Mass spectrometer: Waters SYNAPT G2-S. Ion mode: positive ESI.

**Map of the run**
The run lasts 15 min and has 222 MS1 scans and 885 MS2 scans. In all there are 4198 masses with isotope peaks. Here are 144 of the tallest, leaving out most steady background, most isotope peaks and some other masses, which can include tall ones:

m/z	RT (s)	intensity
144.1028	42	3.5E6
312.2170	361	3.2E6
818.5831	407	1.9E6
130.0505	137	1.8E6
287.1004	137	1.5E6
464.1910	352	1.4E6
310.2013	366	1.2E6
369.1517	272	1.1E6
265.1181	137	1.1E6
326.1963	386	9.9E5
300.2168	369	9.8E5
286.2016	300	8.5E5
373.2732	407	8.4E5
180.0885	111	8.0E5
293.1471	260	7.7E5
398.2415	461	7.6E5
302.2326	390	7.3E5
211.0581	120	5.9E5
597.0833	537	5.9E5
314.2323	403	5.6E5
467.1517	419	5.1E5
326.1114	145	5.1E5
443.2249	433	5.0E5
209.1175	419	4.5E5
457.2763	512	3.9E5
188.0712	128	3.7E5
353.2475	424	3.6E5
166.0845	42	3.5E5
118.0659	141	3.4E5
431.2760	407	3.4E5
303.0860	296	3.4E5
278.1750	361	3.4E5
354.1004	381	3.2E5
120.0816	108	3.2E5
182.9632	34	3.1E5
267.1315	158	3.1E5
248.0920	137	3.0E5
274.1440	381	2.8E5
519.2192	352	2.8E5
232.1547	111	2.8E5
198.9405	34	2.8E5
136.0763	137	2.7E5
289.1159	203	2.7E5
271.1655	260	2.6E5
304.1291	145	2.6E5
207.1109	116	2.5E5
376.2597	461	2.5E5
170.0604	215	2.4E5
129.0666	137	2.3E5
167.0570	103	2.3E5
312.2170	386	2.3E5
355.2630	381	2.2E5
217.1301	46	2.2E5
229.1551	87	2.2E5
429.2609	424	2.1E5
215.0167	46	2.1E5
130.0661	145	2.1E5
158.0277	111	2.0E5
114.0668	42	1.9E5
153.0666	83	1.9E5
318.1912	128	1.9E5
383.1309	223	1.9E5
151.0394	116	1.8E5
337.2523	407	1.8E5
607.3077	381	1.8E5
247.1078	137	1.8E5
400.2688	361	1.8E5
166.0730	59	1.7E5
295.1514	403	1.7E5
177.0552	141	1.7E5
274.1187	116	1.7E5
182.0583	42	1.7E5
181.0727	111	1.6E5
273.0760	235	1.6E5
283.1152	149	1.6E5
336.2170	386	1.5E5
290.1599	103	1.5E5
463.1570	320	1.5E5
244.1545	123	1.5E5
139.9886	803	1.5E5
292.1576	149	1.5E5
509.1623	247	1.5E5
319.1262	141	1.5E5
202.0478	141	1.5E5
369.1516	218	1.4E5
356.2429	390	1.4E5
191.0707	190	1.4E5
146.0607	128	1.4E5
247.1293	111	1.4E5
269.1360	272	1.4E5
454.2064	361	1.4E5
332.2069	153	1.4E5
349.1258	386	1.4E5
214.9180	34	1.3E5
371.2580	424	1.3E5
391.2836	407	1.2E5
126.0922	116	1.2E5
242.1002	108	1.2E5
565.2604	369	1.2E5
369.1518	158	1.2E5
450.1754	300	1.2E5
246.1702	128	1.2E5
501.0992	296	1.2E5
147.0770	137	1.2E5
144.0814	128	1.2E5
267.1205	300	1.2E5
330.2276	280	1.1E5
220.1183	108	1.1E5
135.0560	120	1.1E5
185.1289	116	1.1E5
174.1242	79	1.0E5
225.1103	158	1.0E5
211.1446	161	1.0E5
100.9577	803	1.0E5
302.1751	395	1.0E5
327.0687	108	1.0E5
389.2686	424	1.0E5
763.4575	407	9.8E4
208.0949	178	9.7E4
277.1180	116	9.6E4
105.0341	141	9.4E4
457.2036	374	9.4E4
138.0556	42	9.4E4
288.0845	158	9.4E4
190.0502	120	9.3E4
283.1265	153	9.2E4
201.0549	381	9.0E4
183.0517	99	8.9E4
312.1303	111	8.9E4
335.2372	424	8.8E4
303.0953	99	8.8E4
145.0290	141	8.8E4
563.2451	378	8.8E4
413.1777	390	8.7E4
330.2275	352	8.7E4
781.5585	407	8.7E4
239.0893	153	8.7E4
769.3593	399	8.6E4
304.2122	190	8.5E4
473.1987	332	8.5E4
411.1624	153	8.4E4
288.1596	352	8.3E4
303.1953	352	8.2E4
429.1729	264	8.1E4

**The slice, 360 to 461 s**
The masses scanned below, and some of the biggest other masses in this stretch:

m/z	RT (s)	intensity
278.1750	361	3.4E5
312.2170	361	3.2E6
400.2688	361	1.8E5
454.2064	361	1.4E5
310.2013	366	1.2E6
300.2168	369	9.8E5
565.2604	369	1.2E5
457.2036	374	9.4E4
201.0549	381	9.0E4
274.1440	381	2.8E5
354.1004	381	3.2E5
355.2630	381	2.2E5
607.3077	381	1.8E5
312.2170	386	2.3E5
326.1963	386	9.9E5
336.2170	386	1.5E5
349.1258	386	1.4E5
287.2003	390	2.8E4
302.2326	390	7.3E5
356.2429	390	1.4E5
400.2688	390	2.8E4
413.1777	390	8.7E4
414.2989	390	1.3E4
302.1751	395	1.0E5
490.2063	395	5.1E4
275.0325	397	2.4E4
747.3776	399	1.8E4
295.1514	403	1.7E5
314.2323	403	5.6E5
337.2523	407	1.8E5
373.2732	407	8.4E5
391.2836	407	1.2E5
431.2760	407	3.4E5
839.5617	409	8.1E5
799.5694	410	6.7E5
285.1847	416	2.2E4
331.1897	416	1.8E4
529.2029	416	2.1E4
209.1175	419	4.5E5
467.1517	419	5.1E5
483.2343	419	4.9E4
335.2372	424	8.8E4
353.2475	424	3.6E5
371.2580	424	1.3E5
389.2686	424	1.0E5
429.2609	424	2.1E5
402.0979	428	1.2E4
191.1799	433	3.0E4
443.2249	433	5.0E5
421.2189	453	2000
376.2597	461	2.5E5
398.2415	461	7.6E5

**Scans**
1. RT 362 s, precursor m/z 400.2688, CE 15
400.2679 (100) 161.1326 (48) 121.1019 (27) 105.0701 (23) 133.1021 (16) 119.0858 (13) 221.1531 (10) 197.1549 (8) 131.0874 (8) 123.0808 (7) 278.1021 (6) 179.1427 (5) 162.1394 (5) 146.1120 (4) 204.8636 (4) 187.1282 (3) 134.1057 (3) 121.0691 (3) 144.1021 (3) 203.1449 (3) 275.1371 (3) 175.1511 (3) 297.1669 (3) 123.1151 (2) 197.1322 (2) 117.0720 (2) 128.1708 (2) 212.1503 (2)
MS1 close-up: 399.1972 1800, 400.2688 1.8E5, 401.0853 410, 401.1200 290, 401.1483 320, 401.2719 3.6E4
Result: Tentative formulas, best first: C21H38NO6+ 0.64. If C21H38NO6+: assigned product ions: 221.1531 C14H21O2+, 203.1449 C14H19O+, 197.1549 C12H21O2+, 197.1322 C15H17+, 179.1427 C12H19O+, 161.1326 C12H17+, 144.1021 C7H14NO2+, 133.1021 C10H13+, 123.0808 C8H11O+, 121.1019 C9H13+, 119.0858 C9H11+, 105.0701 C8H9+. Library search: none.

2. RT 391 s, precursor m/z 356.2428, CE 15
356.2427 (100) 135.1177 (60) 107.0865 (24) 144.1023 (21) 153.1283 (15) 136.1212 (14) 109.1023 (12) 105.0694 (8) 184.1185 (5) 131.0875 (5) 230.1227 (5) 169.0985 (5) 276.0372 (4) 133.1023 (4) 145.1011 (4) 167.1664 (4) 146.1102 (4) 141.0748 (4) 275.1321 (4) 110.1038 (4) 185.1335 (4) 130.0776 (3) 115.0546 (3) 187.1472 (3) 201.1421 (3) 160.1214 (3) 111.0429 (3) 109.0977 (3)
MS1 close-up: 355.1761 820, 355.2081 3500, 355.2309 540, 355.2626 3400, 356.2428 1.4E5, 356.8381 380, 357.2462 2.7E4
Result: Best ion formula, uncertain: C19H34NO5+. A better scan would help confirm this. Estimated probability 0.80.
Annotated peaks:
- m/z 105.0694 C8H9+
- m/z 107.0865 C8H11+
- m/z 109.1023 C8H13+
- m/z 111.0429 C6H7O2+
- m/z 115.0546 C9H7+
- m/z 133.1023 C10H13+
- m/z 135.1177 C10H15+
- m/z 144.1023 C7H14NO2+
- m/z 145.1011 C11H13+
- m/z 153.1283 C10H17O+
- m/z 185.1335 C14H17+
- m/z 187.1472 C14H19+
- m/z 356.2427 C19H34NO5+ (precursor)

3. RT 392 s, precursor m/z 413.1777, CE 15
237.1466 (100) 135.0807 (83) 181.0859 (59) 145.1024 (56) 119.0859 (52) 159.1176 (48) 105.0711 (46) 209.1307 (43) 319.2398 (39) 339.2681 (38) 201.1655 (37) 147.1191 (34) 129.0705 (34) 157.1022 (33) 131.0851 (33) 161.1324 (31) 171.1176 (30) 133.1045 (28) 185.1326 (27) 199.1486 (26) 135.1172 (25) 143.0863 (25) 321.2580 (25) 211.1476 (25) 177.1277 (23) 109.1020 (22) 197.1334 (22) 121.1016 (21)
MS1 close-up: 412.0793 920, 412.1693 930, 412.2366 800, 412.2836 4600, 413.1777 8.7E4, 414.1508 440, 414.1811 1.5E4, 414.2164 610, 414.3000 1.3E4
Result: Mass differences fit C6H8O6 to 237.1466. By mass alone: 171.1176 C13H15+, 159.1176 C12H15+, 157.1022 C12H13+, 145.1024 C11H13+, 143.0863 C11H11+, 135.1172 C10H15+, 129.0705 C10H9+, 121.1016 C9H13+, 119.0859 C9H11+, 109.1020 C8H13+, 105.0711 C8H9+. Tentative formulas, best first: C18H30NaO9+ 0.15. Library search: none.

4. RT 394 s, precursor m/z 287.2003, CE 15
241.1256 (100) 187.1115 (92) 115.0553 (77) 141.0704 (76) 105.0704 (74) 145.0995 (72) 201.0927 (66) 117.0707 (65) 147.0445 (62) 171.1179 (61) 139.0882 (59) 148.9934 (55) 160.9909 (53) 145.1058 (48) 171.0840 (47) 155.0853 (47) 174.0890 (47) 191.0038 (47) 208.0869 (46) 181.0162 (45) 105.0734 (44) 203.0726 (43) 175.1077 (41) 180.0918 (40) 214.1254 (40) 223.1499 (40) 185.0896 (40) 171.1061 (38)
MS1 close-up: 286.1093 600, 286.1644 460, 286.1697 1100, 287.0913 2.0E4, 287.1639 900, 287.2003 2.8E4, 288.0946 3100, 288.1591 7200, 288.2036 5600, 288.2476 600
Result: Best ion formula, uncertain: C19H27O2+. Some main peaks are unassigned, so the spectrum may be mixed.

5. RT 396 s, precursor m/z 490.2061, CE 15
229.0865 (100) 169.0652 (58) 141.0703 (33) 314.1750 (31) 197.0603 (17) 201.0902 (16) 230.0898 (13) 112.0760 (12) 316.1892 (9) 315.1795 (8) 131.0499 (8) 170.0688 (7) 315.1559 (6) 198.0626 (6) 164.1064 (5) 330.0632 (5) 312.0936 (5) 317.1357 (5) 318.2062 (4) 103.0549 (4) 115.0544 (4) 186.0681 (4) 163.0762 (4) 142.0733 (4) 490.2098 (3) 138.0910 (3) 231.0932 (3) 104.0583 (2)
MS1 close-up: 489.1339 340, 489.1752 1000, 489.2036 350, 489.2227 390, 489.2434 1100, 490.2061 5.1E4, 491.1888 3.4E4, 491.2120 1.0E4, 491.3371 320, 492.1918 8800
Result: Best ion formula, uncertain: C25H32NO9+. Estimated probability 0.60.
Annotated peaks:
- m/z 103.0549 C8H7+
- m/z 112.0760 C6H10NO+
- m/z 115.0544 C9H7+
- m/z 131.0499 C9H7O+
- m/z 141.0703 C11H9+
- m/z 164.1064 C10H14NO+
- m/z 169.0652 C12H9O+
- m/z 197.0603 C13H9O2+
- m/z 201.0902 C13H13O2+
- m/z 229.0865 C14H13O3+
- m/z 314.1750 C19H24NO3+
- m/z 316.1892 C19H26NO3+
- m/z 318.2062 C19H28NO3+
- m/z 330.0632 C16H12NO7+
- m/z 490.2098 C25H32NO9+ (precursor)

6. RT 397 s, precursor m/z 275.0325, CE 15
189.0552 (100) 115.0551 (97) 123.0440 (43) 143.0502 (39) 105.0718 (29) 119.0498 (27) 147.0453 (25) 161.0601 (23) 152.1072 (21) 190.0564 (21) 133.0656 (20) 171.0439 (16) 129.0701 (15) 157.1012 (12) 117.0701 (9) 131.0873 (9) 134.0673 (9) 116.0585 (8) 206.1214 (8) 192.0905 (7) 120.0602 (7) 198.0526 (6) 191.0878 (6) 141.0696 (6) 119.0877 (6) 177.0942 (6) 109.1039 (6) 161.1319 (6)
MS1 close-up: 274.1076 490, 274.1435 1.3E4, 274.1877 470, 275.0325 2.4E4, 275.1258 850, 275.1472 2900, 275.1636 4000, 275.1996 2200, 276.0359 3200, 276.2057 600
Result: By mass alone: 117.0701 C9H9+, 115.0551 C9H7+. No confident formula. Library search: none.

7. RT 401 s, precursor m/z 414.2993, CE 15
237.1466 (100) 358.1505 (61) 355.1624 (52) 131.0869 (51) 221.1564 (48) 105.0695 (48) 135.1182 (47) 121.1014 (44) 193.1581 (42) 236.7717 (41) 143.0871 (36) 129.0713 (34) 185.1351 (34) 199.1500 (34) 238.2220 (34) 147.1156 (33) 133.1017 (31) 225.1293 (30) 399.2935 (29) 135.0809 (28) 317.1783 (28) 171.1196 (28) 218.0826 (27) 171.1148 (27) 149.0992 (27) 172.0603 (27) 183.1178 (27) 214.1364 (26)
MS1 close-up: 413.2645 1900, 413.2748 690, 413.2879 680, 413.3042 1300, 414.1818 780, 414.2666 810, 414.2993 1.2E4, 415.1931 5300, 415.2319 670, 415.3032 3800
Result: Ion formula C26H40NO3+; adduct and structure open. A better scan would help confirm this.

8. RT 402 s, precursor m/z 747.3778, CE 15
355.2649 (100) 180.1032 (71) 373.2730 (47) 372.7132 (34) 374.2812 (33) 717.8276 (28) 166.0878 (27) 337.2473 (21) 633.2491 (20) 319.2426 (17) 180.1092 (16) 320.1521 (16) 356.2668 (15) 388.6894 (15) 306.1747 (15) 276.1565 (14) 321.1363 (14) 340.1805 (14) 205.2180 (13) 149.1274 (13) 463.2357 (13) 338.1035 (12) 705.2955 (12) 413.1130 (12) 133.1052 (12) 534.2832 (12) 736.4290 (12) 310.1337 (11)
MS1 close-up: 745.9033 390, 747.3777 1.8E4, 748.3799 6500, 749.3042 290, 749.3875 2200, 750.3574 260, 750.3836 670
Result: Best ion formula, uncertain: C36H59O16+. Another ion of the same compound would help confirm this. Some main peaks are unassigned, so the spectrum may be mixed.

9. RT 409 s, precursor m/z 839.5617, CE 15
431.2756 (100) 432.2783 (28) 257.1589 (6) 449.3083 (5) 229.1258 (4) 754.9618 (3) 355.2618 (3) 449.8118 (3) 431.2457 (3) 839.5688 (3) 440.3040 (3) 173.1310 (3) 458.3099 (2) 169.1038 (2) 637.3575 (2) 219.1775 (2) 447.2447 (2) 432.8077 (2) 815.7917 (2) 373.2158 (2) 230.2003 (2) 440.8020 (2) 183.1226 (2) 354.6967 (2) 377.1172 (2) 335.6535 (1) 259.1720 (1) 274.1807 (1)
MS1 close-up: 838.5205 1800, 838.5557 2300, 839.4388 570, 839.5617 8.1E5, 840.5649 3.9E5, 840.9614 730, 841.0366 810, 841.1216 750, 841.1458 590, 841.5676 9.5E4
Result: Best ion formula, uncertain: C48H80NaO10+. Estimated probability 0.85.

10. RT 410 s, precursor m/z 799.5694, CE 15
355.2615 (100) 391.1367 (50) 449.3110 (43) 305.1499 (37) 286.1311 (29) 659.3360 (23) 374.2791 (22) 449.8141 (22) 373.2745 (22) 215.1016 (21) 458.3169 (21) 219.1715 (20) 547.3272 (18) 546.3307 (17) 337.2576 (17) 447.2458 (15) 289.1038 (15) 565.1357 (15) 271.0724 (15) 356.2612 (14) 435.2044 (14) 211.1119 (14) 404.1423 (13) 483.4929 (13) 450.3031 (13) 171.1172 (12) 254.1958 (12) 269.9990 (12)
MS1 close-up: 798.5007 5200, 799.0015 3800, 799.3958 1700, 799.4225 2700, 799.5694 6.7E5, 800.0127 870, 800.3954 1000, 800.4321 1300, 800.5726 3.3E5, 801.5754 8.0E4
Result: Best ion formula, uncertain: C48H79O9+. Another ion of the same compound would help confirm this.

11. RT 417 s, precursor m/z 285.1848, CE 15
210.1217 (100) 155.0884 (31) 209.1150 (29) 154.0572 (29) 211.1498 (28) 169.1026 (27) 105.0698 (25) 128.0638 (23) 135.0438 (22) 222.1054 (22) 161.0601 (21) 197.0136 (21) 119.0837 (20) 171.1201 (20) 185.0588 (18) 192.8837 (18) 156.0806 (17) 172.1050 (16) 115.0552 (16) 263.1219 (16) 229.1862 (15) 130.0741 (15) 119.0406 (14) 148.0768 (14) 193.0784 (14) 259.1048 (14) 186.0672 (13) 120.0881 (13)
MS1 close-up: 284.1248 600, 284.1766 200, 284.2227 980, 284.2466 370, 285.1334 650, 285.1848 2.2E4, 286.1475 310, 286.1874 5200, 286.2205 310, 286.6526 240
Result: Best ion formula, uncertain: C19H25O2+. Some main peaks are unassigned, so the spectrum may be mixed.

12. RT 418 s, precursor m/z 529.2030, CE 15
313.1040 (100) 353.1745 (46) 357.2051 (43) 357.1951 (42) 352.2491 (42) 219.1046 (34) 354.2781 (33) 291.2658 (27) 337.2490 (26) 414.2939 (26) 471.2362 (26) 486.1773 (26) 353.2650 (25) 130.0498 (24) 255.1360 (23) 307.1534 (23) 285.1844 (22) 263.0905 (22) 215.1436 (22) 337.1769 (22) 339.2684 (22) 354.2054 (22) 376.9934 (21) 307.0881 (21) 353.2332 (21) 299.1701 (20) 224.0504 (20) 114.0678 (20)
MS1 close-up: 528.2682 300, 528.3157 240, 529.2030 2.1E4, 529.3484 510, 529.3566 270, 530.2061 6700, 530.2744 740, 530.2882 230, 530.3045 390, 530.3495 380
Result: Mass differences fit C6H8O6 to 353.1745. By mass alone: 130.0498 C5H8NO3+. No confident formula. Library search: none.

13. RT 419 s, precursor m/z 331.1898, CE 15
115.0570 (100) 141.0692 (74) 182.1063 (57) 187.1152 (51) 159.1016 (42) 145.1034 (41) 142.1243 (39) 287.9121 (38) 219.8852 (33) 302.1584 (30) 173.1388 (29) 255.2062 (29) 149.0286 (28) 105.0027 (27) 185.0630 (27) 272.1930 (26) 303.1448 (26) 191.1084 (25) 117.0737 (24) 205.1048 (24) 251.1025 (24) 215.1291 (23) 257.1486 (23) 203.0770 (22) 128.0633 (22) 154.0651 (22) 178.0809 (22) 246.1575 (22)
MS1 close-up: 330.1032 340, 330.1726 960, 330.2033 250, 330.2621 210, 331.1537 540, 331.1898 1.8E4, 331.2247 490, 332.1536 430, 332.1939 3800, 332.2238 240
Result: Best ion formula, uncertain: C20H27O4+. Some main peaks are unassigned, so the spectrum may be mixed.

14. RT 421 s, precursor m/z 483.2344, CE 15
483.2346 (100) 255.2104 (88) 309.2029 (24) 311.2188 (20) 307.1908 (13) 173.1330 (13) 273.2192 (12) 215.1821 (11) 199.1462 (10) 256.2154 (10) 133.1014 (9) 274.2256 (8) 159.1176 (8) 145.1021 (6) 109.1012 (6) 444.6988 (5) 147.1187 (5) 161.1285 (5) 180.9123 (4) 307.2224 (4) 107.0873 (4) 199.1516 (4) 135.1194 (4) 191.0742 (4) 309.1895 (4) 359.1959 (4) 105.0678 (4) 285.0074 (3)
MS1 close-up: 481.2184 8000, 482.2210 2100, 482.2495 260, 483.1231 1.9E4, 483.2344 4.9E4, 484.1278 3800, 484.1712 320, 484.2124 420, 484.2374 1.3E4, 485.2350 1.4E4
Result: Best ion formula, uncertain: C26H36NaO7+. Another ion of the same compound would help confirm this. Estimated probability 0.65.
Annotated peaks:
- m/z 109.1012 C8H13+
- m/z 133.1014 C10H13+
- m/z 145.1021 C11H13+
- m/z 159.1176 C12H15+
- m/z 173.1330 C13H17+
- m/z 309.1895 C14H29O7+
- m/z 309.2029 C16H30NaO4+
- m/z 359.1959 C23H28NaO2+
- m/z 483.2346 C26H36NaO7+ (precursor)

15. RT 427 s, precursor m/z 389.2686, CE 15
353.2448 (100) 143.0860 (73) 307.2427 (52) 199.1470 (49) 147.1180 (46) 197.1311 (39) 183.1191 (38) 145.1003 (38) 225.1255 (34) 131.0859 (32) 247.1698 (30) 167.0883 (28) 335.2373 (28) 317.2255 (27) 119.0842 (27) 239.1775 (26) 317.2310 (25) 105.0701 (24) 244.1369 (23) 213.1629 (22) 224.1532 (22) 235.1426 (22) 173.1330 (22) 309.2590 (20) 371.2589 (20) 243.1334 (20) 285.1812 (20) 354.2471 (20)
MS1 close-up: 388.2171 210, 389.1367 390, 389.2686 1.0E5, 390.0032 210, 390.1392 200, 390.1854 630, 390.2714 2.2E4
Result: Likely 3-alpha-7-beta-12-keto, CC(CCC(=O)O)C1CCC2C3C(O)CC4CC(O)CCC4(C)C3CC(=O)C12C (C24H38O5, [M+H-H2O]+). Estimated probability 0.74. Class: Steroids and steroid derivatives.
Structure candidates, most likely first:
- 3-alpha-7-beta-12-keto, CC(CCC(=O)O)C1CCC2C3C(O)CC4CC(O)CCC4(C)C3CC(=O)C12C as [M+H-H2O]+, p=0.74
- 3alpha-Hydroxy-12-oxo-5beta-chol-7-en-24-oic Acid, CC(CCC(=O)O)C1CCC2C3=CCC4CC(O)CCC4(C)C3CC(=O)C21C as [M+H]+, p=0.15
- something else, p=0.11
Annotated peaks:
- m/z 105.0701 C8H9+
- m/z 131.0859 C10H11+
- m/z 143.0860 C11H11+
- m/z 145.1003 C11H13+
- m/z 147.1180 C11H15+
- m/z 173.1330 C13H17+
- m/z 197.1311 C15H17+
- m/z 199.1470 C15H19+
- m/z 213.1629 C16H21+
- m/z 247.1698 C16H23O2+
- m/z 307.2427 C23H31+
- m/z 309.2590 C23H33+ (CH4O4 lost)
- m/z 317.2255 C24H29+
- m/z 335.2373 C24H31O+ (3 H2O lost)
- m/z 353.2448 C24H33O2+ (2 H2O lost)
- m/z 371.2589 C24H35O3+ (H2O lost)

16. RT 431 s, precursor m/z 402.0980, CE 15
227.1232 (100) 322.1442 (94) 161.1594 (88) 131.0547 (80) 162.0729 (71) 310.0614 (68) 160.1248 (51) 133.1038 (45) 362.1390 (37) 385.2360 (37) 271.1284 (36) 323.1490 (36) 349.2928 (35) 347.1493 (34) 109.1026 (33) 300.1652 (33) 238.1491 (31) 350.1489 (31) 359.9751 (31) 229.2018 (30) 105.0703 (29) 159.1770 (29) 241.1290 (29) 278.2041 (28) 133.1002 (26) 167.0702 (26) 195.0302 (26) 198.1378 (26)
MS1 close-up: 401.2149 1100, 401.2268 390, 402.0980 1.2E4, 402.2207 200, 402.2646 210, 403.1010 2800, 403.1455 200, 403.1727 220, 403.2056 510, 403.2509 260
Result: Ion formula C18H21NNaO6S+; adduct and structure open. Another ion of the same compound would help confirm this. Some main peaks are unassigned, so the spectrum may be mixed.

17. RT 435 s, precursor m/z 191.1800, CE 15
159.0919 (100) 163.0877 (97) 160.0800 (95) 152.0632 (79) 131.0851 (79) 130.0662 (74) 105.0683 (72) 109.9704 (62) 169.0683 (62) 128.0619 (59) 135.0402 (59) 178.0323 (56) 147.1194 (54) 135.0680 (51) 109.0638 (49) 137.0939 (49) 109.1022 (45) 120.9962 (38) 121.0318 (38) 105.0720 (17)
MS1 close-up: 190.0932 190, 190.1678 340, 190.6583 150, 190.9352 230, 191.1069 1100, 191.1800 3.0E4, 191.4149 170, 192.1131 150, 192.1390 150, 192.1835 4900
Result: By mass alone: 109.1022 C8H13+. No confident formula. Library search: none.

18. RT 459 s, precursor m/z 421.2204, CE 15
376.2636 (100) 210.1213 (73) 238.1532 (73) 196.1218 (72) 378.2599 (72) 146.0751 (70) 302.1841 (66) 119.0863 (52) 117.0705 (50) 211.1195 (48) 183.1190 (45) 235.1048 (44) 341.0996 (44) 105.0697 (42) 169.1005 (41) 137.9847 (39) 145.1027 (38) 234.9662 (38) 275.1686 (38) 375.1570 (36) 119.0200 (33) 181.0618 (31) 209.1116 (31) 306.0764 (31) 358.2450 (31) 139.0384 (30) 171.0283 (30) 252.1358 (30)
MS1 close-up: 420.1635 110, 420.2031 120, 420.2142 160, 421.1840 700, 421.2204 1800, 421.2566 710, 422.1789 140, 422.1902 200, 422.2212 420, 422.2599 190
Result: By mass alone: 119.0863 C9H11+, 117.0705 C9H9+, 105.0697 C8H9+. No confident formula. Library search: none. The spectrum may be mixed.

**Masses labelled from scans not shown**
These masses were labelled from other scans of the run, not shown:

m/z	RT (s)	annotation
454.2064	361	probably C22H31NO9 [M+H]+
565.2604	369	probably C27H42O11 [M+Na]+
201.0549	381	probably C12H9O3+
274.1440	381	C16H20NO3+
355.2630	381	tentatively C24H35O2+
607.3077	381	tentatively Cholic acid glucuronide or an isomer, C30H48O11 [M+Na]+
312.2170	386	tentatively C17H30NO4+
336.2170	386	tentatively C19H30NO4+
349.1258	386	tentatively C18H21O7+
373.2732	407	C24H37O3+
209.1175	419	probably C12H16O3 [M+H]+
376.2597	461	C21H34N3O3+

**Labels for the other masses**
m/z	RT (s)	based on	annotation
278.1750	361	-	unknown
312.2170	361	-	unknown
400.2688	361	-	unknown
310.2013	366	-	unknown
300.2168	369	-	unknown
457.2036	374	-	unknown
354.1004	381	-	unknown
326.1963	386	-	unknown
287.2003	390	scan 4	tentatively C19H27O2+ (the spectrum may be mixed)
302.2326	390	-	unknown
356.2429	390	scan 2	tentatively C19H34NO5+
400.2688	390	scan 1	unknown
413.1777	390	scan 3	unknown
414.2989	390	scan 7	probably C26H40NO3+
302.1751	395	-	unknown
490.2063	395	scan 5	tentatively C25H32NO9+
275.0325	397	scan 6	unknown
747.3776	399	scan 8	tentatively C36H59O16+ (the spectrum may be mixed)
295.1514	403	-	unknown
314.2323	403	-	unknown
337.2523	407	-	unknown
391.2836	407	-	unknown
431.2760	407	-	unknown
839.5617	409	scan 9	tentatively C48H80NaO10+
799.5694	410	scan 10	tentatively C48H79O9+
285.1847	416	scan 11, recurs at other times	tentatively C19H25O2+ (the spectrum may be mixed) (perhaps background, or a peak's tail)
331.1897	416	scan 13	tentatively C20H27O4+ (the spectrum may be mixed)
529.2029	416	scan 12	unknown
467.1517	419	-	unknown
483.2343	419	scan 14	tentatively C26H36NaO7+
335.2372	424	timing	probably an in-source fragment of the molecule that gives 389.2686 (likely 3-alpha-7-beta-12-keto)
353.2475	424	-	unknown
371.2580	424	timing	probably [M+H-2H2O]+ of the molecule that gives 389.2686 (likely 3-alpha-7-beta-12-keto)
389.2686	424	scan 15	likely 3-alpha-7-beta-12-keto, C24H38O5 [M+H-H2O]+
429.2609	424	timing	probably [M+Na]+ of the molecule that gives 389.2686 (likely 3-alpha-7-beta-12-keto)
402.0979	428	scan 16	probably C18H21NNaO6S+ (the spectrum may be mixed)
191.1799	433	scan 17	unknown
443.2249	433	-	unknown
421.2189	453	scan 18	unknown
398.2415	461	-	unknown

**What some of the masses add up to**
- At 424 s, 4 masses probably come from one molecule, likely 3-alpha-7-beta-12-keto (C24H38O5): 389.2686 [M+H-H2O]+, 429.2609 [M+Na]+, 371.2580 [M+H-2H2O]+ and 335.2372 fragment.